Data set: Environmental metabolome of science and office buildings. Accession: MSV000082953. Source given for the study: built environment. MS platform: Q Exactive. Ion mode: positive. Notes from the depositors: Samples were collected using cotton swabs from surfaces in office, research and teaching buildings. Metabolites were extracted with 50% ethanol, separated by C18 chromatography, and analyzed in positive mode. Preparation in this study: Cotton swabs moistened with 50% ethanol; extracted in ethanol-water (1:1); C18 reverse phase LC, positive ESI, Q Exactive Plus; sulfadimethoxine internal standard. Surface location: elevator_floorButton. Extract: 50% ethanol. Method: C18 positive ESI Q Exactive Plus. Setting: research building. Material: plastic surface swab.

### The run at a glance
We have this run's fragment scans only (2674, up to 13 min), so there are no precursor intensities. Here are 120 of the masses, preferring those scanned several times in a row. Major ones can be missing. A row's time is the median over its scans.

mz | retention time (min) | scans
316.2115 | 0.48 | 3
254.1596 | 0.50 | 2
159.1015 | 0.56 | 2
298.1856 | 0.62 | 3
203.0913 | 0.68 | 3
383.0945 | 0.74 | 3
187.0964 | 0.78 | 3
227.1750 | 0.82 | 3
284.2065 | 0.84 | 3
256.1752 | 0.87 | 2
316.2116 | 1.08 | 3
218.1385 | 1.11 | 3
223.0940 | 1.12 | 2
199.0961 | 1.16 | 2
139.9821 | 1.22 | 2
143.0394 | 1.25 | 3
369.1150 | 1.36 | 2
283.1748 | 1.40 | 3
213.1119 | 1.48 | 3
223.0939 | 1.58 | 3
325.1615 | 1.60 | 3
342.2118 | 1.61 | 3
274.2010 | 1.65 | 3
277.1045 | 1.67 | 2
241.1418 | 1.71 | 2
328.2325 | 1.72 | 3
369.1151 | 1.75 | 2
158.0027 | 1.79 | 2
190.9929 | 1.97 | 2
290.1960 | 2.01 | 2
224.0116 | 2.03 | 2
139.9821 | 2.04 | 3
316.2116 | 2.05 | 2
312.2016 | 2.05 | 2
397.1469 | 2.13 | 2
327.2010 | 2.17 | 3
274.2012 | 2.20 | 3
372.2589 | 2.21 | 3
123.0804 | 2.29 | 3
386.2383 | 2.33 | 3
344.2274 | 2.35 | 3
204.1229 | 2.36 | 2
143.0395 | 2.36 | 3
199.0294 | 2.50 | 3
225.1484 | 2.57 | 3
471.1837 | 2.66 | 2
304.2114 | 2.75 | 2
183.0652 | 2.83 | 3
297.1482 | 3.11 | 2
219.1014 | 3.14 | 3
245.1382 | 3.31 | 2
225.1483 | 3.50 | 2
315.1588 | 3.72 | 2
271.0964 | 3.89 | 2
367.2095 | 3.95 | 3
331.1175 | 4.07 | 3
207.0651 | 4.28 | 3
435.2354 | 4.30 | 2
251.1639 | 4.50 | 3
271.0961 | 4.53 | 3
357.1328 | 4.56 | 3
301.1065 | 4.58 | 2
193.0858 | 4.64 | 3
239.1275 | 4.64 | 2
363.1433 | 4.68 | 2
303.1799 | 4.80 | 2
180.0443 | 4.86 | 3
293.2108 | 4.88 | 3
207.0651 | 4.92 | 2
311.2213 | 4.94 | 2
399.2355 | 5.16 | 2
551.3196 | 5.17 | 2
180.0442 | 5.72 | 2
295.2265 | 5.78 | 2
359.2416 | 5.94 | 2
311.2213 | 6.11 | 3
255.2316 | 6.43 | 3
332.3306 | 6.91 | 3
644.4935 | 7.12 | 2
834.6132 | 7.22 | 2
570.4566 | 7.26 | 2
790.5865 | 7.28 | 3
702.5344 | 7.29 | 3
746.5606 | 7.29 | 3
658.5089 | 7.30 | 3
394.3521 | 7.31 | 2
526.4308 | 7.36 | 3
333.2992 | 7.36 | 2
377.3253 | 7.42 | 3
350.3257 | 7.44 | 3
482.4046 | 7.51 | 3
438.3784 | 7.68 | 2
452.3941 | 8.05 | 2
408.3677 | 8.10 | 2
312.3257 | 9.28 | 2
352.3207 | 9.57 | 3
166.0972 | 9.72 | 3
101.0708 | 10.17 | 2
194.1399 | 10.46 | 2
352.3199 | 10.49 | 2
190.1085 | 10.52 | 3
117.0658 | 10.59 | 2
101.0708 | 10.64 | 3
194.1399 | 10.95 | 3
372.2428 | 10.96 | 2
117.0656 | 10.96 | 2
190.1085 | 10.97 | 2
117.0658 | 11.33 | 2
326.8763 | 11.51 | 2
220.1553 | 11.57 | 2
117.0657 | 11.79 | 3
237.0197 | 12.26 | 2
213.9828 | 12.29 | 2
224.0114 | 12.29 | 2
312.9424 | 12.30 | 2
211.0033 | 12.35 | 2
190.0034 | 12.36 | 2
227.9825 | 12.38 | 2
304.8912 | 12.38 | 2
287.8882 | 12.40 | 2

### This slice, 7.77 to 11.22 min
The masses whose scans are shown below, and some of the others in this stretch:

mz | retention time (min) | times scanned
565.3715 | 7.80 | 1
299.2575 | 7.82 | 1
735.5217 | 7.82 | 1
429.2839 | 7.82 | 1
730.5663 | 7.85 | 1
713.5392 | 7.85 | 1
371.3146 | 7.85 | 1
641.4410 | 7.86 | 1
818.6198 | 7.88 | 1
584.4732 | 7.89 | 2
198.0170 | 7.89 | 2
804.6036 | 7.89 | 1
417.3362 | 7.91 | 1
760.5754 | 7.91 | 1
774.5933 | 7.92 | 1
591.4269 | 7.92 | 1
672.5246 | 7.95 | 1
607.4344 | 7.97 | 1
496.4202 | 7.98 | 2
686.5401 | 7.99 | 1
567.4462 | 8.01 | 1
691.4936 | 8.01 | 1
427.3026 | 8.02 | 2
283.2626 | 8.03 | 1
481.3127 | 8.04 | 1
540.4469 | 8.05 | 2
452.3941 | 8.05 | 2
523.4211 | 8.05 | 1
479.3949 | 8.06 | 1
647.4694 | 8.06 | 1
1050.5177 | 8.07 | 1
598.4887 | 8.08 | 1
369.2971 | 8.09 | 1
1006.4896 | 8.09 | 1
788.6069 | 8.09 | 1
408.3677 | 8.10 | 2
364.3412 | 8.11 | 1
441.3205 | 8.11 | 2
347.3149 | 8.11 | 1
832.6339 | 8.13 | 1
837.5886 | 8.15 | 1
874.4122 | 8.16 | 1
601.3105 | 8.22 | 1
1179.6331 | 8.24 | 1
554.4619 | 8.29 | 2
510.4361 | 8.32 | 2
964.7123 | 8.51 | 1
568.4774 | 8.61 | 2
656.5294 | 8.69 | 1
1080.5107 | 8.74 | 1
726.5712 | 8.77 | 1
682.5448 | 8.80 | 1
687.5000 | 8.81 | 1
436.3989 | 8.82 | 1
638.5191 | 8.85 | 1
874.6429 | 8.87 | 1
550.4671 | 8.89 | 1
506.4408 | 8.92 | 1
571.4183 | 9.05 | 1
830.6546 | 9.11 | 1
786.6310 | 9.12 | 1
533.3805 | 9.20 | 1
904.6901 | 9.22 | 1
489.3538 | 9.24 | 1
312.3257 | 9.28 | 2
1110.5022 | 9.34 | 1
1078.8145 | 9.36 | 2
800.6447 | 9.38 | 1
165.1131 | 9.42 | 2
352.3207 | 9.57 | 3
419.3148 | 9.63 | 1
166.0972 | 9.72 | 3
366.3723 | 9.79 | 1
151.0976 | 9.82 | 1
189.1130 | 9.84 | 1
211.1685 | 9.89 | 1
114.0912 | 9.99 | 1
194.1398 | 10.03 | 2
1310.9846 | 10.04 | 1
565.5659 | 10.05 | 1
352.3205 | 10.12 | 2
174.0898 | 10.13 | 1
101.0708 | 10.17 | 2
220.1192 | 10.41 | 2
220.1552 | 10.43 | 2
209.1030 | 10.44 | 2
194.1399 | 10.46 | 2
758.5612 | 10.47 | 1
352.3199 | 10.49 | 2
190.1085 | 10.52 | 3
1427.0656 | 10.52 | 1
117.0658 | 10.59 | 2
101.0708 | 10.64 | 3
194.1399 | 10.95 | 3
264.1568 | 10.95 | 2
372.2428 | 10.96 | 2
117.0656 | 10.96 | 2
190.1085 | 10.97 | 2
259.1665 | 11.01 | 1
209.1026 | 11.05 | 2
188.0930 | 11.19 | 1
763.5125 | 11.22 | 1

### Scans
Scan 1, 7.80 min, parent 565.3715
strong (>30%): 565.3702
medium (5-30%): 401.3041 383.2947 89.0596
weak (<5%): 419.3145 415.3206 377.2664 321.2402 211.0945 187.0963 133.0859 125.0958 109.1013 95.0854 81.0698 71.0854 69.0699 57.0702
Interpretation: C30H54NaO8+; most likely C30H54O8 as [M+Na]+. No structure assigned. This ion alone may not settle the call. (p = 0.75).
Peaks:
m/z 565.3702 precursor
m/z 419.3145 C26H43O4+
m/z 415.3206 C27H43O3+
m/z 377.2664 C21H38NaO4+
m/z 321.2402 C18H34NaO3+
m/z 211.0945 C9H16NaO4+
m/z 187.0963 C9H15O4+
m/z 125.0958 C8H13O+
m/z 109.1013 C8H13+
m/z 95.0854 C7H11+
m/z 81.0698 C6H9+
m/z 71.0854 C5H11+
m/z 69.0699 C5H9+
m/z 57.0702 C4H9+

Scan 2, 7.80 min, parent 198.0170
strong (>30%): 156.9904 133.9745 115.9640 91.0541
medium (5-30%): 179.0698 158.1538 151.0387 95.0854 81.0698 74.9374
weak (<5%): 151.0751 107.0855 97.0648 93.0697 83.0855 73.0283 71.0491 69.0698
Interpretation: Unassigned.

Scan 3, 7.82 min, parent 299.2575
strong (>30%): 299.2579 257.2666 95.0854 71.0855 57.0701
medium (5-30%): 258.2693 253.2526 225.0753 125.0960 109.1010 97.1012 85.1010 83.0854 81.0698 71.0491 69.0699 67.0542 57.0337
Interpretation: Ion formula C18H35O3+; adduct and structure open. (p = 1.00).
Structure candidates, most likely first:
FA 18:1+1O, CCCCCCCCC1OC1CCCCCCCC(=O)O as [M+H]+: 0.11
6,7-dihydroxyoctadecanoic acid, CCCCCCCCCCCC(O)C(O)CCCCC(=O)O as [M+H-H2O]+: 0.04
2,12-dihydroxyoctadecanoic acid, CCCCCCC(O)CCCCCCCCCC(O)C(=O)O as [M+H-H2O]+: 0.04
other: 0.81
Peaks:
m/z 299.2579 precursor
m/z 253.2526 C17H33O+
m/z 125.0960 C8H13O+
m/z 109.1010 C8H13+
m/z 97.1012 C7H13+
m/z 95.0854 C7H11+
m/z 85.1010 C6H13+
m/z 83.0854 C6H11+
m/z 81.0698 C6H9+
m/z 71.0855 C5H11+
m/z 71.0491 C4H7O+
m/z 69.0699 C5H9+
m/z 67.0542 C5H7+
m/z 57.0701 C4H9+
m/z 57.0337 C3H5O+

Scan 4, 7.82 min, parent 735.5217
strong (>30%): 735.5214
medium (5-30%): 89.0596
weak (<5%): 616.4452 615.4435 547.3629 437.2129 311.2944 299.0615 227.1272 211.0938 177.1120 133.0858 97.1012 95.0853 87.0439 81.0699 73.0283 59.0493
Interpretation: Best ion formula, uncertain: C37H76NaO12+. This scan alone may not settle the call. (p = 0.73).
Structure candidates for C37H76O12 [M+Na]+, most likely first:
CCCCCCCCCCCCCCCOCCOCCOCCOCCOCCOCCOCCOCCOCCOCCOCCO: 0.24
other: 0.76
Peaks:
m/z 735.5214 precursor
m/z 615.4435 C32H64NaO9+
m/z 311.2944 C20H39O2+
m/z 227.1272 C12H19O4+
m/z 177.1120 C8H17O4+
m/z 133.0858 C6H13O3+
m/z 97.1012 C7H13+
m/z 95.0853 C7H11+
m/z 89.0596 C4H9O2+
m/z 87.0439 C4H7O2+
m/z 81.0699 C6H9+
m/z 73.0283 C3H5O2+
m/z 59.0493 C3H7O+

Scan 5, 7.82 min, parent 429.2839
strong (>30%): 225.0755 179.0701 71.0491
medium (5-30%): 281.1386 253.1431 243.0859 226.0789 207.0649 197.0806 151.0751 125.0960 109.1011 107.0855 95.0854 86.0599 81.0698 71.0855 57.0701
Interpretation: C23H41O7+; most likely C23H40O7 as [M+H]+. No structure assigned. (p = 0.87).
Peaks:
m/z 253.1431 C14H21O4+
m/z 243.0859 C11H15O6+
m/z 225.0755 C11H13O5+
m/z 207.0649 C11H11O4+
m/z 197.0806 C10H13O4+
m/z 179.0701 C10H11O3+
m/z 151.0751 C9H11O2+
m/z 125.0960 C8H13O+
m/z 109.1011 C8H13+
m/z 107.0855 C8H11+
m/z 95.0854 C7H11+
m/z 81.0698 C6H9+
m/z 71.0855 C5H11+
m/z 71.0491 C4H7O+
m/z 57.0701 C4H9+

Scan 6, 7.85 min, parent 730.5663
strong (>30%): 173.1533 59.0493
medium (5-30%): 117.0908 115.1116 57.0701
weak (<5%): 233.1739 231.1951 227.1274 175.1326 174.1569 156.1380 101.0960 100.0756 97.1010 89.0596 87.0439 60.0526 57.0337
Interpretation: C37H80NO12+; most likely C37H76O12 as [M+NH4]+. No structure assigned. (p = 0.79).
Structure candidates for C37H76O12 [M+NH4]+, most likely first:
CCCCOCC(C)OCC(C)OCC(C)OCC(C)OCC(C)OCC(C)OCC(C)OCC(C)OCC(C)OCC(C)OCC(C)O: 0.20
CCCCOC(C)COC(C)COC(C)COC(C)COC(C)COC(C)COC(C)COC(C)COC(C)COC(C)COC(C)CO: 0.11
other: 0.69
Peaks:
m/z 173.1533 C10H21O2+
m/z 117.0908 C6H13O2+
m/z 115.1116 C7H15O+
m/z 59.0493 C3H7O+
m/z 57.0701 C4H9+

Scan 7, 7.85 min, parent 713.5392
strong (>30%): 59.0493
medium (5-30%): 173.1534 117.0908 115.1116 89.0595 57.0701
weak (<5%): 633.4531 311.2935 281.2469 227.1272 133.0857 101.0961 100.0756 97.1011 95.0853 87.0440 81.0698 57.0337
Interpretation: Appears at about the same time as scan 6, and together they fit one molecule, C37H76O12, as [M+NH4]+ there and [M+H]+ here. The ion is then C37H77O12+.
Structure candidates for C37H76O12 [M+H]+, most likely first:
CCCCOC(C)COC(C)COC(C)COC(C)COC(C)COC(C)COC(C)COC(C)COC(C)COC(C)COC(C)CO: 0.24
CCCCOCC(C)OCC(C)OCC(C)OCC(C)OCC(C)OCC(C)OCC(C)OCC(C)OCC(C)OCC(C)OCC(C)O: 0.19
other: 0.57
Peaks:
m/z 173.1534 C10H21O2+
m/z 117.0908 C6H13O2+
m/z 115.1116 C7H15O+
m/z 89.0595 C4H9O2+
m/z 59.0493 C3H7O+
m/z 57.0701 C4H9+

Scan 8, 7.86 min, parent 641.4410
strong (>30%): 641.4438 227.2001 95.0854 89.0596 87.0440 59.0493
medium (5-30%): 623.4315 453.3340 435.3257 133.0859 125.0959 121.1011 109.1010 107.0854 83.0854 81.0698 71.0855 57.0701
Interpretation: Best ion formula, uncertain: C39H61O7+. (p = 0.63).
Peaks:
m/z 641.4438 precursor
m/z 623.4315 C39H59O6+
m/z 435.3257 C30H43O2+
m/z 227.2001 C14H27O2+
m/z 125.0959 C8H13O+
m/z 121.1011 C9H13+
m/z 109.1010 C8H13+
m/z 107.0854 C8H11+
m/z 95.0854 C7H11+
m/z 87.0440 C4H7O2+
m/z 83.0854 C6H11+
m/z 81.0698 C6H9+
m/z 71.0855 C5H11+
m/z 59.0493 C3H7O+
m/z 57.0701 C4H9+

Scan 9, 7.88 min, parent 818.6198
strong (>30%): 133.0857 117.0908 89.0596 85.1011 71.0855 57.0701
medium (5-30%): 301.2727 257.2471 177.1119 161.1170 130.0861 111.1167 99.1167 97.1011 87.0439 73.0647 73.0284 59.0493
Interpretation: C41H88NO14+; most likely C41H84O14 as [M+NH4]+. No structure assigned. (p = 0.90).
Structure candidates for C41H84O14 [M+NH4]+, most likely first:
CCCCCCCCCCCCCCCOCCOCCOCCOCCOCCOCCOCCOCCOCCOCCOCCOCCOCCO: 0.51
other: 0.49
Peaks:
m/z 301.2727 C18H37O3+
m/z 257.2471 C16H33O2+
m/z 177.1119 C8H17O4+
m/z 161.1170 C8H17O3+
m/z 133.0857 C6H13O3+
m/z 117.0908 C6H13O2+
m/z 111.1167 C8H15+
m/z 99.1167 C7H15+
m/z 97.1011 C7H13+
m/z 89.0596 C4H9O2+
m/z 87.0439 C4H7O2+
m/z 85.1011 C6H13+
m/z 73.0647 C4H9O+
m/z 73.0284 C3H5O2+
m/z 71.0855 C5H11+
m/z 59.0493 C3H7O+
m/z 57.0701 C4H9+

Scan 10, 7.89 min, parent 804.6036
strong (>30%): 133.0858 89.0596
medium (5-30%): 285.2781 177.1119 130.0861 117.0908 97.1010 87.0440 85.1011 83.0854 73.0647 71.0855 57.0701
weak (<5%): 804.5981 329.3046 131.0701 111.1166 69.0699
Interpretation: Tentatively CCCCCCCCCCCCCCOCCOCCOCCOCCOCCOCCOCCOCCOCCOCCOCCOCCOCCO or a related isomer (C40H82O14, [M+NH4]+). (p = 0.51).
Peaks:
m/z 804.5981 precursor
m/z 285.2781 C18H37O2+
m/z 177.1119 C8H17O4+
m/z 133.0858 C6H13O3+
m/z 117.0908 C6H13O2+
m/z 97.1010 C7H13+
m/z 89.0596 C4H9O2+
m/z 87.0440 C4H7O2+
m/z 85.1011 C6H13+
m/z 83.0854 C6H11+
m/z 73.0647 C4H9O+
m/z 71.0855 C5H11+
m/z 57.0701 C4H9+

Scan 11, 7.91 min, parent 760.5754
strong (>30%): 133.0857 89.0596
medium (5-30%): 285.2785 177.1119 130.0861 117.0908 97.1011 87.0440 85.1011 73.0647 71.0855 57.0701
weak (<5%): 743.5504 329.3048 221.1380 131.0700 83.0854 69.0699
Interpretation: Tentatively CCCCCCCCCCCCCCOCCOCCOCCOCCOCCOCCOCCOCCOCCOCCOCCOCCO or a related isomer (C38H78O13, [M+NH4]+). (p = 0.52).
Peaks:
m/z 329.3048 C20H41O3+
m/z 285.2785 C18H37O2+
m/z 177.1119 C8H17O4+
m/z 133.0857 C6H13O3+
m/z 117.0908 C6H13O2+
m/z 97.1011 C7H13+
m/z 89.0596 C4H9O2+
m/z 87.0440 C4H7O2+
m/z 85.1011 C6H13+
m/z 83.0854 C6H11+
m/z 73.0647 C4H9O+
m/z 71.0855 C5H11+
m/z 57.0701 C4H9+

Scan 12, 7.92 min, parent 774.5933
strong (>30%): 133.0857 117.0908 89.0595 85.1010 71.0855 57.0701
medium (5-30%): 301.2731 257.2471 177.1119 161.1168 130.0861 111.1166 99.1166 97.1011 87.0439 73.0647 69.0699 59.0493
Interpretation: C39H84NO13+; most likely C39H80O13 as [M+NH4]+. No structure assigned. (p = 0.78).
Structure candidates for C39H80O13 [M+NH4]+, most likely first:
CCCCCCCCCCCCCCCOCCOCCOCCOCCOCCOCCOCCOCCOCCOCCOCCOCCO: 0.08
CCCCCCCCCCCCCOCC(C)OCC(C)OCCOCCOCCOCCOCCOCCOCCOCCOCCOCCO (in silico): 0.03
CCCCCCCCCCCCOCC(C)OCC(C)OCC(C)OCCOCCOCCOCCOCCOCCOCCOCCOCCO (in silico): 0.03
other: 0.86
Peaks:
m/z 301.2731 C18H37O3+
m/z 257.2471 C16H33O2+
m/z 177.1119 C8H17O4+
m/z 161.1168 C8H17O3+
m/z 133.0857 C6H13O3+
m/z 117.0908 C6H13O2+
m/z 111.1166 C8H15+
m/z 99.1166 C7H15+
m/z 97.1011 C7H13+
m/z 89.0595 C4H9O2+
m/z 87.0439 C4H7O2+
m/z 85.1010 C6H13+
m/z 73.0647 C4H9O+
m/z 71.0855 C5H11+
m/z 69.0699 C5H9+
m/z 59.0493 C3H7O+
m/z 57.0701 C4H9+

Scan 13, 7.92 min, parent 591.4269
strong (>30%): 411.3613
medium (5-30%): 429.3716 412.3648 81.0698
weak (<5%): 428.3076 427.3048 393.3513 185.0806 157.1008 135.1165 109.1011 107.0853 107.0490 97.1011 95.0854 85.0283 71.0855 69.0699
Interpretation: Tentatively CCC(CCC(C)C1CCC2C3C(=O)C=C4CC(OC5OC(CO)C(O)C(O)C5O)CCC4(C)C3CCC12C)C(C)C or a related isomer (C35H58O7, [M+H]+). (p = 0.67).
Peaks:
m/z 429.3716 C29H49O2+
m/z 411.3613 C29H47O+
m/z 81.0698 C6H9+

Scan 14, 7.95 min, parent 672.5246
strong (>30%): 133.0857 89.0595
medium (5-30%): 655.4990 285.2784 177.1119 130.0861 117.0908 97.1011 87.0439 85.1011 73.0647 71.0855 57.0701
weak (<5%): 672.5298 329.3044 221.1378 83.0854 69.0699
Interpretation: Tentatively CCCCCCCCCCCCCCOCCOCCOCCOCCOCCOCCOCCOCCOCCOCCO or a related isomer (C34H70O11, [M+NH4]+). (p = 0.59). Likely class: Organooxygen compounds.
Peaks:
m/z 672.5298 precursor
m/z 655.4990 C34H71O11+
m/z 329.3044 C20H41O3+
m/z 285.2784 C18H37O2+
m/z 177.1119 C8H17O4+
m/z 133.0857 C6H13O3+
m/z 117.0908 C6H13O2+
m/z 97.1011 C7H13+
m/z 89.0595 C4H9O2+
m/z 87.0439 C4H7O2+
m/z 85.1011 C6H13+
m/z 83.0854 C6H11+
m/z 73.0647 C4H9O+
m/z 71.0855 C5H11+
m/z 57.0701 C4H9+

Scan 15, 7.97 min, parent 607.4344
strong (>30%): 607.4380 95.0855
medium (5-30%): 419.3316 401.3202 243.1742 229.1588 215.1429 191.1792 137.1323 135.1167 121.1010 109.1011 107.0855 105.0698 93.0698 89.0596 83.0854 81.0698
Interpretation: Best ion formula, uncertain: C39H59O5+. This ion alone may not settle the call. (p = 0.82).
Peaks:
m/z 607.4380 precursor
m/z 419.3316 C30H43O+
m/z 401.3202 C30H41+
m/z 243.1742 C17H23O+
m/z 229.1588 C16H21O+
m/z 215.1429 C15H19O+
m/z 191.1792 C14H23+
m/z 137.1323 C10H17+
m/z 135.1167 C10H15+
m/z 121.1010 C9H13+
m/z 109.1011 C8H13+
m/z 107.0855 C8H11+
m/z 105.0698 C8H9+
m/z 95.0855 C7H11+
m/z 93.0698 C7H9+
m/z 83.0854 C6H11+
m/z 81.0698 C6H9+

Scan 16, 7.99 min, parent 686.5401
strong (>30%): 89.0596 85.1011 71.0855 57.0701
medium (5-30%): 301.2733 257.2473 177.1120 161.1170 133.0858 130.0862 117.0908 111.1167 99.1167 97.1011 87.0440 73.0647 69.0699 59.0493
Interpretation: Tentatively CCCCCCCCCCCCCCCOCCOCCOCCOCCOCCOCCOCCOCCOCCOCCO or a related isomer (C35H72O11, [M+NH4]+). (p = 0.52).
Structure candidates for C35H72O11 [M+NH4]+, most likely first:
CCCCCCCCCCCCCCCOCCOCCOCCOCCOCCOCCOCCOCCOCCOCCO: 0.40
other: 0.60
Peaks:
m/z 301.2733 C18H37O3+
m/z 257.2473 C16H33O2+
m/z 177.1120 C8H17O4+
m/z 161.1170 C8H17O3+
m/z 133.0858 C6H13O3+
m/z 117.0908 C6H13O2+
m/z 111.1167 C8H15+
m/z 99.1167 C7H15+
m/z 97.1011 C7H13+
m/z 89.0596 C4H9O2+
m/z 87.0440 C4H7O2+
m/z 85.1011 C6H13+
m/z 73.0647 C4H9O+
m/z 71.0855 C5H11+
m/z 69.0699 C5H9+
m/z 59.0493 C3H7O+
m/z 57.0701 C4H9+

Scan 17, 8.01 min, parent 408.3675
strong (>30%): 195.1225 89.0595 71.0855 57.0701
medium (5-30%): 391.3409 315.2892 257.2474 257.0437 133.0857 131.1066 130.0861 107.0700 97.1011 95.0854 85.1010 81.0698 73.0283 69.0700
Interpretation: Tentatively 2-[2-[2-(2-tetradecoxyethoxy)ethoxy]ethoxy]ethanol, CCCCCCCCCCCCCCOCCOCCOCCOCCO or a related isomer (C22H46O5, [M+NH4]+). (p = 0.66).
Peaks:
m/z 391.3409 C22H47O5+
m/z 315.2892 C19H39O3+
m/z 195.1225 C8H19O5+
m/z 131.1066 C7H15O2+
m/z 107.0700 C4H11O3+
m/z 97.1011 C7H13+
m/z 95.0854 C7H11+
m/z 85.1010 C6H13+
m/z 81.0698 C6H9+
m/z 73.0283 C3H5O2+
m/z 71.0855 C5H11+
m/z 69.0700 C5H9+
m/z 57.0701 C4H9+

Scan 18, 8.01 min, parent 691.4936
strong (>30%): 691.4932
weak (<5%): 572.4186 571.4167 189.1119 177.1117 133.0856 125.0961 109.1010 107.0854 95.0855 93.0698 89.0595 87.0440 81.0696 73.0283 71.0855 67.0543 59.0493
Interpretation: Elutes with scan 16, and together they fit one molecule, C35H72O11, as [M+NH4]+ there and [M+Na]+ here. From this scan alone: Ion formula C43H68N2O3P+; adduct and structure open. This scan alone may not settle the call.

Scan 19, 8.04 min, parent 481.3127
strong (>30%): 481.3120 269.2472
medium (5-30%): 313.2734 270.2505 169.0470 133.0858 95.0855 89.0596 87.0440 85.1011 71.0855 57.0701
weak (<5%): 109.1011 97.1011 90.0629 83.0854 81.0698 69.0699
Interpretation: Best ion formula, uncertain: C25H46NaO7+.
Peaks:
m/z 481.3120 precursor
m/z 313.2734 C19H37O3+
m/z 269.2472 C17H33O2+
m/z 169.0470 C6H10NaO4+
m/z 109.1011 C8H13+
m/z 97.1011 C7H13+
m/z 95.0855 C7H11+
m/z 87.0440 C4H7O2+
m/z 85.1011 C6H13+
m/z 83.0854 C6H11+
m/z 81.0698 C6H9+
m/z 71.0855 C5H11+
m/z 69.0699 C5H9+
m/z 57.0701 C4H9+

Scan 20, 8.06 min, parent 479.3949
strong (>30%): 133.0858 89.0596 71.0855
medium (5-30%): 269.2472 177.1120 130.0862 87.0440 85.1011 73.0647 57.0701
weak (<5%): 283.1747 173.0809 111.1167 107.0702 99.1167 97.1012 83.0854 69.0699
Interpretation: Tentatively 3,6,9,12,15,18-Hexaoxadotriacontan-1-ol, CCCCCCCCCCCCCCOCCOCCOCCOCCOCCOCCO or a related isomer (C26H54O7, [M+H]+). (p = 0.65). Likely class: Organooxygen compounds.
Peaks:
m/z 283.1747 C12H27O7+
m/z 97.1012 C7H13+
m/z 87.0440 C4H7O2+
m/z 85.1011 C6H13+
m/z 83.0854 C6H11+
m/z 73.0647 C4H9O+
m/z 71.0855 C5H11+
m/z 57.0701 C4H9+

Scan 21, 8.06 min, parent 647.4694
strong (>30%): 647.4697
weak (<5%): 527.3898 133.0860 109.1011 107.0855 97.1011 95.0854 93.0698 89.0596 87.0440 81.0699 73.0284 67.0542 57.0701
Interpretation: C33H68NaO10+; most likely C33H68O10 as [M+Na]+. No structure assigned. This ion alone may not settle the call. (p = 0.92).
Peaks:
m/z 647.4697 precursor
m/z 527.3898 C28H56NaO7+
m/z 133.0860 C6H13O3+
m/z 109.1011 C8H13+
m/z 107.0855 C8H11+
m/z 97.1011 C7H13+
m/z 95.0854 C7H11+
m/z 93.0698 C7H9+
m/z 89.0596 C4H9O2+
m/z 87.0440 C4H7O2+
m/z 81.0699 C6H9+
m/z 73.0284 C3H5O2+
m/z 67.0542 C5H7+
m/z 57.0701 C4H9+

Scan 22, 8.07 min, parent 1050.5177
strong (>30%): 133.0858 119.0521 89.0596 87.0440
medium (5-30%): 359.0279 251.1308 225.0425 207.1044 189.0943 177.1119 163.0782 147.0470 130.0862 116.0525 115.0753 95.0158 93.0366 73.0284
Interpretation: Low-mass fragments fit 133.0858 C6H13O3+, 130.0862 C6H12NO2+, 115.0753 C6H11O2+, 89.0596 C4H9O2+, 87.0440 C4H7O2+, 73.0284 C3H5O2+.

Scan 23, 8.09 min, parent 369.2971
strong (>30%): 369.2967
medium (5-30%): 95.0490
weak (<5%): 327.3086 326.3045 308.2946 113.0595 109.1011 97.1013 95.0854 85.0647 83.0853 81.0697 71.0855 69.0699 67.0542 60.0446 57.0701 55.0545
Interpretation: Tentatively 2-[2-(2-tetradecoxyethoxy)ethoxy]ethanol, CCCCCCCCCCCCCCOCCOCCOCCO or a related isomer (C20H42O4, [M+Na]+). This ion alone may not settle the call. (p = 0.53).
Peaks:
m/z 369.2967 precursor
m/z 113.0595 C6H9O2+
m/z 109.1011 C8H13+
m/z 97.1013 C7H13+
m/z 95.0854 C7H11+
m/z 95.0490 C6H7O+
m/z 85.0647 C5H9O+
m/z 83.0853 C6H11+
m/z 81.0697 C6H9+
m/z 71.0855 C5H11+
m/z 69.0699 C5H9+
m/z 67.0542 C5H7+
m/z 57.0701 C4H9+
m/z 55.0545 C4H7+

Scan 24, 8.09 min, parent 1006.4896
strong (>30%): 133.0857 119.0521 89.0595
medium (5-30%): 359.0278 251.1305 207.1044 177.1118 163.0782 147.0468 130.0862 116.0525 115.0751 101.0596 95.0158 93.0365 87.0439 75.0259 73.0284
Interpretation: Low-mass fragments fit 133.0857 C6H13O3+, 130.0862 C6H12NO2+, 115.0751 C6H11O2+, 101.0596 C5H9O2+, 89.0595 C4H9O2+, 87.0439 C4H7O2+, 73.0284 C3H5O2+.

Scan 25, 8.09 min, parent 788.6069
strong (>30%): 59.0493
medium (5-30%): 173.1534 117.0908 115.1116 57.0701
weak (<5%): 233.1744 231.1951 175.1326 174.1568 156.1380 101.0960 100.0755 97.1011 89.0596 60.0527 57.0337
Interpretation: C40H86NO13+; most likely C40H82O13 as [M+NH4]+. No structure assigned. (p = 0.88).
Structure candidates for C40H82O13 [M+NH4]+, most likely first:
CCCCOCC(C)OCC(C)OCC(C)OCC(C)OCC(C)OCC(C)OCC(C)OCC(C)OCC(C)OCC(C)OCC(C)OCC(C)O: 0.40
CCCCOC(C)COC(C)COC(C)COC(C)COC(C)COC(C)COC(C)COC(C)COC(C)COC(C)COC(C)COC(C)CO: 0.26
other: 0.34
Peaks:
m/z 173.1534 C10H21O2+
m/z 117.0908 C6H13O2+
m/z 115.1116 C7H15O+
m/z 59.0493 C3H7O+
m/z 57.0701 C4H9+

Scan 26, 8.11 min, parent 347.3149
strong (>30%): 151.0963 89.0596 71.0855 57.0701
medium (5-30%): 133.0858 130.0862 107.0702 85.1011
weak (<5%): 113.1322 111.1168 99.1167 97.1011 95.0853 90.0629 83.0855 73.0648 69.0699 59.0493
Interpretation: Comes out with scan 23, and the two masses fit one molecule, C20H42O4, as [M+Na]+ there and [M+H]+ here. Likely 2-[2-(2-tetradecoxyethoxy)ethoxy]ethanol, CCCCCCCCCCCCCCOCCOCCOCCO or a close isomer (C20H42O4, [M+H]+). (p = 0.71).
Peaks:
m/z 151.0963 C6H15O4+
m/z 107.0702 C4H11O3+
m/z 85.1011 C6H13+
m/z 71.0855 C5H11+
m/z 57.0701 C4H9+

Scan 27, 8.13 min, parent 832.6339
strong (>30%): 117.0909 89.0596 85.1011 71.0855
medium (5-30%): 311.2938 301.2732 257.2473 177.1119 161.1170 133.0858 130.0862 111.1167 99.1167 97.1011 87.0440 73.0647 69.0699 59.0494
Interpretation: Tentatively CCCCCCCCCCCCCCCCOCCOCCOCCOCCOCCOCCOCCOCCOCCOCCOCCOCCOCCO or a related isomer (C42H86O14, [M+NH4]+). (p = 0.52).
Peaks:
m/z 311.2938 C20H39O2+
m/z 301.2732 C18H37O3+
m/z 257.2473 C16H33O2+
m/z 177.1119 C8H17O4+
m/z 161.1170 C8H17O3+
m/z 133.0858 C6H13O3+
m/z 117.0909 C6H13O2+
m/z 111.1167 C8H15+
m/z 99.1167 C7H15+
m/z 97.1011 C7H13+
m/z 89.0596 C4H9O2+
m/z 87.0440 C4H7O2+
m/z 85.1011 C6H13+
m/z 73.0647 C4H9O+
m/z 71.0855 C5H11+
m/z 69.0699 C5H9+
m/z 59.0494 C3H7O+

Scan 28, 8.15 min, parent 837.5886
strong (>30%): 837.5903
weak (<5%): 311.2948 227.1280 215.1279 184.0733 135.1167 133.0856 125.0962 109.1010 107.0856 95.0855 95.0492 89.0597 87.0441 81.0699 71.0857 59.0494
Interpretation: Comes out with scan 27, and the two masses fit one molecule, C42H86O14, as [M+NH4]+ there and [M+Na]+ here. Without that clue: Low-mass fragments fit 135.1167 C10H15+, 133.0856 C6H13O3+, 125.0962 C8H13O+, 109.1010 C8H13+, 107.0856 C8H11+, 95.0855 C7H11+, 95.0492 C6H7O+, 89.0597 C4H9O2+, 87.0441 C4H7O2+, 81.0699 C6H9+, 71.0857 C5H11+, 59.0494 C3H7O+.

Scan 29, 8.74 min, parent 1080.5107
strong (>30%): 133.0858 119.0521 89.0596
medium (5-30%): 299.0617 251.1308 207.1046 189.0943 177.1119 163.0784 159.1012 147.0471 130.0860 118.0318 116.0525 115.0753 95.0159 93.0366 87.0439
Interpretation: Low-mass fragments fit 159.1012 C8H15O3+, 133.0858 C6H13O3+, 130.0860 C6H12NO2+, 115.0753 C6H11O2+, 89.0596 C4H9O2+, 87.0439 C4H7O2+.

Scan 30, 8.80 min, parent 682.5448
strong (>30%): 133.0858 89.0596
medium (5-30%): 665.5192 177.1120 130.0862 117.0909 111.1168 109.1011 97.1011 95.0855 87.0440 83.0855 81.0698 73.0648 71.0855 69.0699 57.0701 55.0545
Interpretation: Tentatively CCCCCCCCC=CCCCCCCCCOCCOCCOCCOCCOCCOCCOCCOCCOCCO or a related isomer (C36H72O10, [M+NH4]+). (p = 0.59).
Peaks:
m/z 665.5192 C36H73O10+
m/z 117.0909 C6H13O2+
m/z 111.1168 C8H15+
m/z 109.1011 C8H13+
m/z 97.1011 C7H13+
m/z 95.0855 C7H11+
m/z 87.0440 C4H7O2+
m/z 83.0855 C6H11+
m/z 81.0698 C6H9+
m/z 73.0648 C4H9O+
m/z 71.0855 C5H11+
m/z 69.0699 C5H9+
m/z 57.0701 C4H9+
m/z 55.0545 C4H7+

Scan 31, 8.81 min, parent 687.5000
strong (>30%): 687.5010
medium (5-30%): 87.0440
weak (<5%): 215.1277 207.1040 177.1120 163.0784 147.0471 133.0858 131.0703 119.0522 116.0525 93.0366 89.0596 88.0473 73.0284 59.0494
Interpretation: Appears at about the same time as scan 30, and together they fit one molecule, C36H72O10, as [M+NH4]+ there and [M+Na]+ here. Tentatively CCCCCCCCC=CCCCCCCCCOCCOCCOCCOCCOCCOCCOCCOCCOCCO or a related isomer (C36H72O10, [M+Na]+). (p = 0.55). Likely class: Organooxygen compounds. This ion alone may not settle the call.
Peaks:
m/z 687.5010 precursor
m/z 215.1277 C11H19O4+
m/z 131.0703 C6H11O3+
m/z 87.0440 C4H7O2+
m/z 73.0284 C3H5O2+
m/z 59.0494 C3H7O+

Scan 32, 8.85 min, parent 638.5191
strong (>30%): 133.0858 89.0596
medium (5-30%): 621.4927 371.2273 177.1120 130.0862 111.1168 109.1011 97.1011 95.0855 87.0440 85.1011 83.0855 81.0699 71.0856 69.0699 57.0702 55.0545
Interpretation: Ion formula C34H72NO9+; adduct and structure open. (p = 0.98). Likely class: Organooxygen compounds.
Peaks:
m/z 621.4927 C34H69O9+
m/z 371.2273 C16H35O9+
m/z 111.1168 C8H15+
m/z 109.1011 C8H13+
m/z 97.1011 C7H13+
m/z 95.0855 C7H11+
m/z 87.0440 C4H7O2+
m/z 85.1011 C6H13+
m/z 83.0855 C6H11+
m/z 81.0699 C6H9+
m/z 71.0856 C5H11+
m/z 69.0699 C5H9+
m/z 57.0702 C4H9+
m/z 55.0545 C4H7+

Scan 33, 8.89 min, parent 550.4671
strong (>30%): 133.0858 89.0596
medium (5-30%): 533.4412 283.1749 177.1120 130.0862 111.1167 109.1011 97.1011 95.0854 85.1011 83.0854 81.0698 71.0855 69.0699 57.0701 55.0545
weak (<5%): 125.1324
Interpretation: Ion formula C30H64NO7+; adduct and structure open. (p = 0.95). Likely class: Organooxygen compounds.
Peaks:
m/z 533.4412 C30H61O7+
m/z 283.1749 C12H27O7+
m/z 125.1324 C9H17+
m/z 111.1167 C8H15+
m/z 109.1011 C8H13+
m/z 97.1011 C7H13+
m/z 95.0854 C7H11+
m/z 85.1011 C6H13+
m/z 83.0854 C6H11+
m/z 81.0698 C6H9+
m/z 71.0855 C5H11+
m/z 69.0699 C5H9+
m/z 57.0701 C4H9+
m/z 55.0545 C4H7+

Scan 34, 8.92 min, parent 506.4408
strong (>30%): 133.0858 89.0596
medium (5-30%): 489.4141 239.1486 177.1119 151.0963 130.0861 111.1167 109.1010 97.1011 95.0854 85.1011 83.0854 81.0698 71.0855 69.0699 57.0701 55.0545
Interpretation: Ion formula C28H60NO6+; adduct and structure open. (p = 1.00).
Peaks:
m/z 489.4141 C28H57O6+
m/z 239.1486 C10H23O6+
m/z 151.0963 C6H15O4+
m/z 111.1167 C8H15+
m/z 109.1010 C8H13+
m/z 97.1011 C7H13+
m/z 95.0854 C7H11+
m/z 85.1011 C6H13+
m/z 83.0854 C6H11+
m/z 81.0698 C6H9+
m/z 71.0855 C5H11+
m/z 69.0699 C5H9+
m/z 57.0701 C4H9+
m/z 55.0545 C4H7+

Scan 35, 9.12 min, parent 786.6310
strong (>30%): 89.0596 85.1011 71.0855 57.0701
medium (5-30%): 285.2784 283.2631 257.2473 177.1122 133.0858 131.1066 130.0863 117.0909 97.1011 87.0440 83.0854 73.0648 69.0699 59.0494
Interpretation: C41H88NO12+; most likely C41H84O12 as [M+NH4]+. No structure assigned. (p = 0.92). Likely class: Organooxygen compounds.
Structure candidates for C41H84O12 [M+NH4]+, most likely first:
CCCCCCCCCCCCOCC(C)OCC(C)OCC(C)OCC(C)OCC(C)OCC(C)OCC(C)OCCOCCOCCOCCO (in silico): 0.09
CCCCCCCCCCCCCCOCC(C)OCC(C)OCC(C)OCC(C)OCC(C)OCCOCCOCCOCCOCCOCCO: 0.07
CCCCCCCCCCCCCOCC(C)OCC(C)OCC(C)OCC(C)OCC(C)OCC(C)OCCOCCOCCOCCOCCO: 0.07
other: 0.77
Peaks:
m/z 285.2784 C18H37O2+
m/z 283.2631 C18H35O2+
m/z 257.2473 C16H33O2+
m/z 131.1066 C7H15O2+
m/z 117.0909 C6H13O2+
m/z 97.1011 C7H13+
m/z 87.0440 C4H7O2+
m/z 85.1011 C6H13+
m/z 83.0854 C6H11+
m/z 73.0648 C4H9O+
m/z 71.0855 C5H11+
m/z 69.0699 C5H9+
m/z 59.0494 C3H7O+
m/z 57.0701 C4H9+

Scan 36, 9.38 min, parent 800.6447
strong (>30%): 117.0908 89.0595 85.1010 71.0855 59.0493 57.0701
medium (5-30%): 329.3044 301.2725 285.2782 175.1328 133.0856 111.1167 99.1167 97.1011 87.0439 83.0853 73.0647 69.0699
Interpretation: C42H90NO12+; most likely C42H86O12 as [M+NH4]+. No structure assigned. (p = 0.91).
Peaks:
m/z 329.3044 C20H41O3+
m/z 301.2725 C18H37O3+
m/z 285.2782 C18H37O2+
m/z 175.1328 C9H19O3+
m/z 117.0908 C6H13O2+
m/z 111.1167 C8H15+
m/z 99.1167 C7H15+
m/z 97.1011 C7H13+
m/z 87.0439 C4H7O2+
m/z 85.1010 C6H13+
m/z 83.0853 C6H11+
m/z 73.0647 C4H9O+
m/z 71.0855 C5H11+
m/z 69.0699 C5H9+
m/z 59.0493 C3H7O+
m/z 57.0701 C4H9+

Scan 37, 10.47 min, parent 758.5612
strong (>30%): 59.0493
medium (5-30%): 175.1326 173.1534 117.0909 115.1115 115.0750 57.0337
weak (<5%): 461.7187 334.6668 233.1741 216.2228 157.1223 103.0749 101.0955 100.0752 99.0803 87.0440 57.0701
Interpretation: Low-mass fragments fit 173.1534 C10H21O2+, 117.0909 C6H13O2+, 115.1115 C7H15O+, 115.0750 C6H11O2+, 59.0493 C3H7O+, 57.0337 C3H5O+. Formula candidates: C38H80NO13+, score 0.41.

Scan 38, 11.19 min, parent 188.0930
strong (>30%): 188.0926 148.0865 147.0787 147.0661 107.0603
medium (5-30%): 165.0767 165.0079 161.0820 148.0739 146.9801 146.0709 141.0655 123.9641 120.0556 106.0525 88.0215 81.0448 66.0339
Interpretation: Best ion formula, uncertain: C9H10N5+. (p = 0.63).
Peaks:
m/z 188.0926 precursor
m/z 161.0820 C8H9N4+
m/z 148.0865 C8H10N3+
m/z 148.0739 C7H8N4+•
m/z 147.0787 C8H9N3+•
m/z 147.0661 C7H7N4+
m/z 146.0709 C8H8N3+
m/z 120.0556 C6H6N3+
m/z 107.0603 C6H7N2+
m/z 106.0525 C6H6N2+•
m/z 81.0448 C4H5N2+
m/z 66.0339 C4H4N+

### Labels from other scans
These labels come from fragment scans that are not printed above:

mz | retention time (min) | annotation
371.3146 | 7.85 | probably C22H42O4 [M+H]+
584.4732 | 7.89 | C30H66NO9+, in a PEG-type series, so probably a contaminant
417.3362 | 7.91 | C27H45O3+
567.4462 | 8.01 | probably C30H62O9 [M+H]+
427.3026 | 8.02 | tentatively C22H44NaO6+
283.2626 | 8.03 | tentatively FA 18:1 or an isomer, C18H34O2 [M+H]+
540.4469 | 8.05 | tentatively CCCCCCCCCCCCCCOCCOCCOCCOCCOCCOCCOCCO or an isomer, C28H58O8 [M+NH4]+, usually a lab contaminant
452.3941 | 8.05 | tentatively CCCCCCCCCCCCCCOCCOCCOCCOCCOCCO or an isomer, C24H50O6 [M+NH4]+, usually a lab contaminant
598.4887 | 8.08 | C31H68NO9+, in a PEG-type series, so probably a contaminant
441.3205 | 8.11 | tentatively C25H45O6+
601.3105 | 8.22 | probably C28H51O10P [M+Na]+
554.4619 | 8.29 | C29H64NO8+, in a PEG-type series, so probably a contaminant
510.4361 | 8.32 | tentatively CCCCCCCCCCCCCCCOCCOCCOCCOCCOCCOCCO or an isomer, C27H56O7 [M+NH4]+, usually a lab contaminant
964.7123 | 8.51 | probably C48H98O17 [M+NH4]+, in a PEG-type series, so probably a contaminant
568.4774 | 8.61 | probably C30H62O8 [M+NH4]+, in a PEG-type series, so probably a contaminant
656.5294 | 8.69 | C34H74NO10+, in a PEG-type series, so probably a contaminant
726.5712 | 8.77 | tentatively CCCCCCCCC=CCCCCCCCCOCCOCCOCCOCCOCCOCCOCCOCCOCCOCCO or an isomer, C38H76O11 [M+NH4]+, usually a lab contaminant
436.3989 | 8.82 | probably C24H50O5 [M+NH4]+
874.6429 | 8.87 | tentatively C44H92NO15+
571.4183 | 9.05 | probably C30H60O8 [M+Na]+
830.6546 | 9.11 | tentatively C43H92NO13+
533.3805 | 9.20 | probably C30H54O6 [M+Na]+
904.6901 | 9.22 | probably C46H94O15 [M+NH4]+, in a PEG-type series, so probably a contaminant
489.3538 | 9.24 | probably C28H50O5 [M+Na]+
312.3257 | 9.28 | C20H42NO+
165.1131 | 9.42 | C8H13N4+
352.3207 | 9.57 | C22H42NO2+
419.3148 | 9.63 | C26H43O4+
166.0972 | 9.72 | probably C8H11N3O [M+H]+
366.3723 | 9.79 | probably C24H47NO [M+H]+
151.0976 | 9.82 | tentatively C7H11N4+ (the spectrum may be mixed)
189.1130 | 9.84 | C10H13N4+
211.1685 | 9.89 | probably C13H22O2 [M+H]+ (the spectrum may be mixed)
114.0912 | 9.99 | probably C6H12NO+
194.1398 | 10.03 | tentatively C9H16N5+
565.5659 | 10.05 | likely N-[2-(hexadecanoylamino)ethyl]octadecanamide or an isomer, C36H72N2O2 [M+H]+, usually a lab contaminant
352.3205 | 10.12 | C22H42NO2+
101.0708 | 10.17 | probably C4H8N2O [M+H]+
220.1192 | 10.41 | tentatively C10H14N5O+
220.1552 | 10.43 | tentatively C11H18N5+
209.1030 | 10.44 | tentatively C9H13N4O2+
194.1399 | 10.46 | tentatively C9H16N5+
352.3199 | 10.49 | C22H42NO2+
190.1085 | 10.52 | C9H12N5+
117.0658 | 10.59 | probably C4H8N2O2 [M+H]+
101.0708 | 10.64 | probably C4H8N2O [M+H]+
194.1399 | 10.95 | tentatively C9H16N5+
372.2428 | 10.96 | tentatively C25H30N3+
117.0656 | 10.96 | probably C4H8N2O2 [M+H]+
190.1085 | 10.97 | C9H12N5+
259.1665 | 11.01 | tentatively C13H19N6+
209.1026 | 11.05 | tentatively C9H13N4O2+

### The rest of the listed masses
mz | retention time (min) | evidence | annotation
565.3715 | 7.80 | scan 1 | probably C30H54O8 [M+Na]+
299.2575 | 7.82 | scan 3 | C18H35O3+
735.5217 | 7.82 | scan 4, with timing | probably [M+Na]+ of the molecule that gives 713.5392 (C37H76O12)
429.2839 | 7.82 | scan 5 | probably C23H40O7 [M+H]+
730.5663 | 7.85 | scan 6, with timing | probably [M+NH4]+ of the molecule that gives 713.5392 (C37H76O12)
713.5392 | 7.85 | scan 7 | probably C37H76O12 [M+H]+
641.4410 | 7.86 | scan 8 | tentatively C39H61O7+
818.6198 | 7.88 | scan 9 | probably C41H84O14 [M+NH4]+, in a PEG-type series, so probably a contaminant
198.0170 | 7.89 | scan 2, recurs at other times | not assigned (perhaps background, or a peak's tail)
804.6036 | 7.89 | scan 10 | tentatively CCCCCCCCCCCCCCOCCOCCOCCOCCOCCOCCOCCOCCOCCOCCOCCOCCOCCO or an isomer, C40H82O14 [M+NH4]+, usually a lab contaminant
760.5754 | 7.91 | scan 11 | tentatively CCCCCCCCCCCCCCOCCOCCOCCOCCOCCOCCOCCOCCOCCOCCOCCOCCO or an isomer, C38H78O13 [M+NH4]+, usually a lab contaminant
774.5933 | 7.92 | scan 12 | probably C39H80O13 [M+NH4]+, in a PEG-type series, so probably a contaminant
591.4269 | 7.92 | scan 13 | tentatively CCC(CCC(C)C1CCC2C3C(=O)C=C4CC(OC5OC(CO)C(O)C(O)C5O)CCC4(C)C3CCC12C)C(C)C or an isomer, C35H58O7 [M+H]+
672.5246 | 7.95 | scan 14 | tentatively CCCCCCCCCCCCCCOCCOCCOCCOCCOCCOCCOCCOCCOCCOCCO or an isomer, C34H70O11 [M+NH4]+, usually a lab contaminant
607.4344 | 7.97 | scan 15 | tentatively C39H59O5+
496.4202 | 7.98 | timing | probably [M+NH4]+ of the molecule that gives 479.3949 (tentatively 3,6,9,12,15,18-Hexaoxadotriacontan-1-ol or an isomer), usually a lab contaminant
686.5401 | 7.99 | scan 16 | tentatively CCCCCCCCCCCCCCCOCCOCCOCCOCCOCCOCCOCCOCCOCCOCCO or an isomer, C35H72O11 [M+NH4]+, usually a lab contaminant
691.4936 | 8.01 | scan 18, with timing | probably C43H68N2O3P+, though it may just be [M+Na]+ of the molecule that gives 686.5401 (C35H72O11), usually a lab contaminant
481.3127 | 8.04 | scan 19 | tentatively C25H46NaO7+
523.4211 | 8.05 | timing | probably [M+H]+ of the molecule that gives 540.4469 (tentatively CCCCCCCCCCCCCCOCCOCCOCCOCCOCCOCCOCCO or an isomer), usually a lab contaminant
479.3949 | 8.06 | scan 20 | tentatively 3,6,9,12,15,18-Hexaoxadotriacontan-1-ol or an isomer, C26H54O7 [M+H]+, usually a lab contaminant
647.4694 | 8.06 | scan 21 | probably C33H68O10 [M+Na]+
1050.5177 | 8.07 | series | likely a PEG-type polymer or detergent, one of a series with steps of C2H4O
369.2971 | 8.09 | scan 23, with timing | probably [M+Na]+ of the molecule that gives 347.3149 (likely 2-[2-(2-tetradecoxyethoxy)ethoxy]ethanol or an isomer), usually a lab contaminant
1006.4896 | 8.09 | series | likely a PEG-type polymer or detergent, one of a series with steps of C2H4O
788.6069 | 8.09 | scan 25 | probably C40H82O13 [M+NH4]+, in a PEG-type series, so probably a contaminant
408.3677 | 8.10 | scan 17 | tentatively 2-[2-[2-(2-tetradecoxyethoxy)ethoxy]ethoxy]ethanol or an isomer, C22H46O5 [M+NH4]+, usually a lab contaminant
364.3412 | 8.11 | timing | probably [M+NH4]+ of the molecule that gives 347.3149 (likely 2-[2-(2-tetradecoxyethoxy)ethoxy]ethanol or an isomer), usually a lab contaminant
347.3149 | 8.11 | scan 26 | likely 2-[2-(2-tetradecoxyethoxy)ethoxy]ethanol or an isomer, C20H42O4 [M+H]+, usually a lab contaminant
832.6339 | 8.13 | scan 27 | tentatively CCCCCCCCCCCCCCCCOCCOCCOCCOCCOCCOCCOCCOCCOCCOCCOCCOCCOCCO or an isomer, C42H86O14 [M+NH4]+, usually a lab contaminant
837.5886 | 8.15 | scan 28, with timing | probably [M+Na]+ of the molecule that gives 832.6339 (C42H86O14), usually a lab contaminant
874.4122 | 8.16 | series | likely a PEG-type polymer or detergent, one of a series with steps of C2H4O
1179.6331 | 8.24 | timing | probably [2M+Na]+ of the molecule that gives 601.3105 (C28H51O10P)
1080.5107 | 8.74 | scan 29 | not assigned
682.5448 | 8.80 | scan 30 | tentatively CCCCCCCCC=CCCCCCCCCOCCOCCOCCOCCOCCOCCOCCOCCOCCO or an isomer, C36H72O10 [M+NH4]+, usually a lab contaminant
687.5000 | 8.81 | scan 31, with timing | probably [M+Na]+ of the molecule that gives 682.5448 (C36H72O10), usually a lab contaminant
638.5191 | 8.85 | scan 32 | C34H72NO9+, in a PEG-type series, so probably a contaminant
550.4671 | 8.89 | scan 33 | C30H64NO7+, in a PEG-type series, so probably a contaminant
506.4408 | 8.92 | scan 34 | C28H60NO6+, in a PEG-type series, so probably a contaminant
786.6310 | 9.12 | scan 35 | probably C41H84O12 [M+NH4]+
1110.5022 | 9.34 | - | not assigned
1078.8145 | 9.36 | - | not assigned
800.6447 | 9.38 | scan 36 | probably C42H86O12 [M+NH4]+
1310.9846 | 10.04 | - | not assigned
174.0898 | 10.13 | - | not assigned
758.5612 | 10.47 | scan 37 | not assigned
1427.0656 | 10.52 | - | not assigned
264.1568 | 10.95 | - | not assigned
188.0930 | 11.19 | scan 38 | tentatively C9H10N5+
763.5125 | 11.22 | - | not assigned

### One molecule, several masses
- At 7.85 min, 3 masses probably come from one molecule, C37H76O12: 713.5392 [M+H]+, 735.5217 [M+Na]+ and 730.5663 [M+NH4]+.
- At 8.05 min, 2 masses probably come from one molecule, tentatively CCCCCCCCCCCCCCOCCOCCOCCOCCOCCOCCOCCO or an isomer (C28H58O8), usually a lab contaminant: 540.4469 [M+NH4]+ and 523.4211 [M+H]+.
- At 8.06 min, 2 masses probably come from one molecule, tentatively 3,6,9,12,15,18-Hexaoxadotriacontan-1-ol or an isomer (C26H54O7), usually a lab contaminant: 479.3949 [M+H]+ and 496.4202 [M+NH4]+.
- At 8.11 min, 3 masses probably come from one molecule, likely 2-[2-(2-tetradecoxyethoxy)ethoxy]ethanol or an isomer (C20H42O4), usually a lab contaminant: 347.3149 [M+H]+, 369.2971 [M+Na]+ and 364.3412 [M+NH4]+.
- At 8.13 min, 2 masses probably come from one molecule, tentatively CCCCCCCCCCCCCCCCOCCOCCOCCOCCOCCOCCOCCOCCOCCOCCOCCOCCOCCO or an isomer (C42H86O14), usually a lab contaminant: 832.6339 [M+NH4]+ and 837.5886 [M+Na]+.
- At 8.22 min, 2 masses probably come from one molecule, C28H51O10P: 601.3105 [M+Na]+ and 1179.6331 [2M+Na]+.
- At 8.80 min, 2 masses probably come from one molecule, tentatively CCCCCCCCC=CCCCCCCCCOCCOCCOCCOCCOCCOCCOCCOCCOCCO or an isomer (C36H72O10), usually a lab contaminant: 682.5448 [M+NH4]+ and 687.5000 [M+Na]+.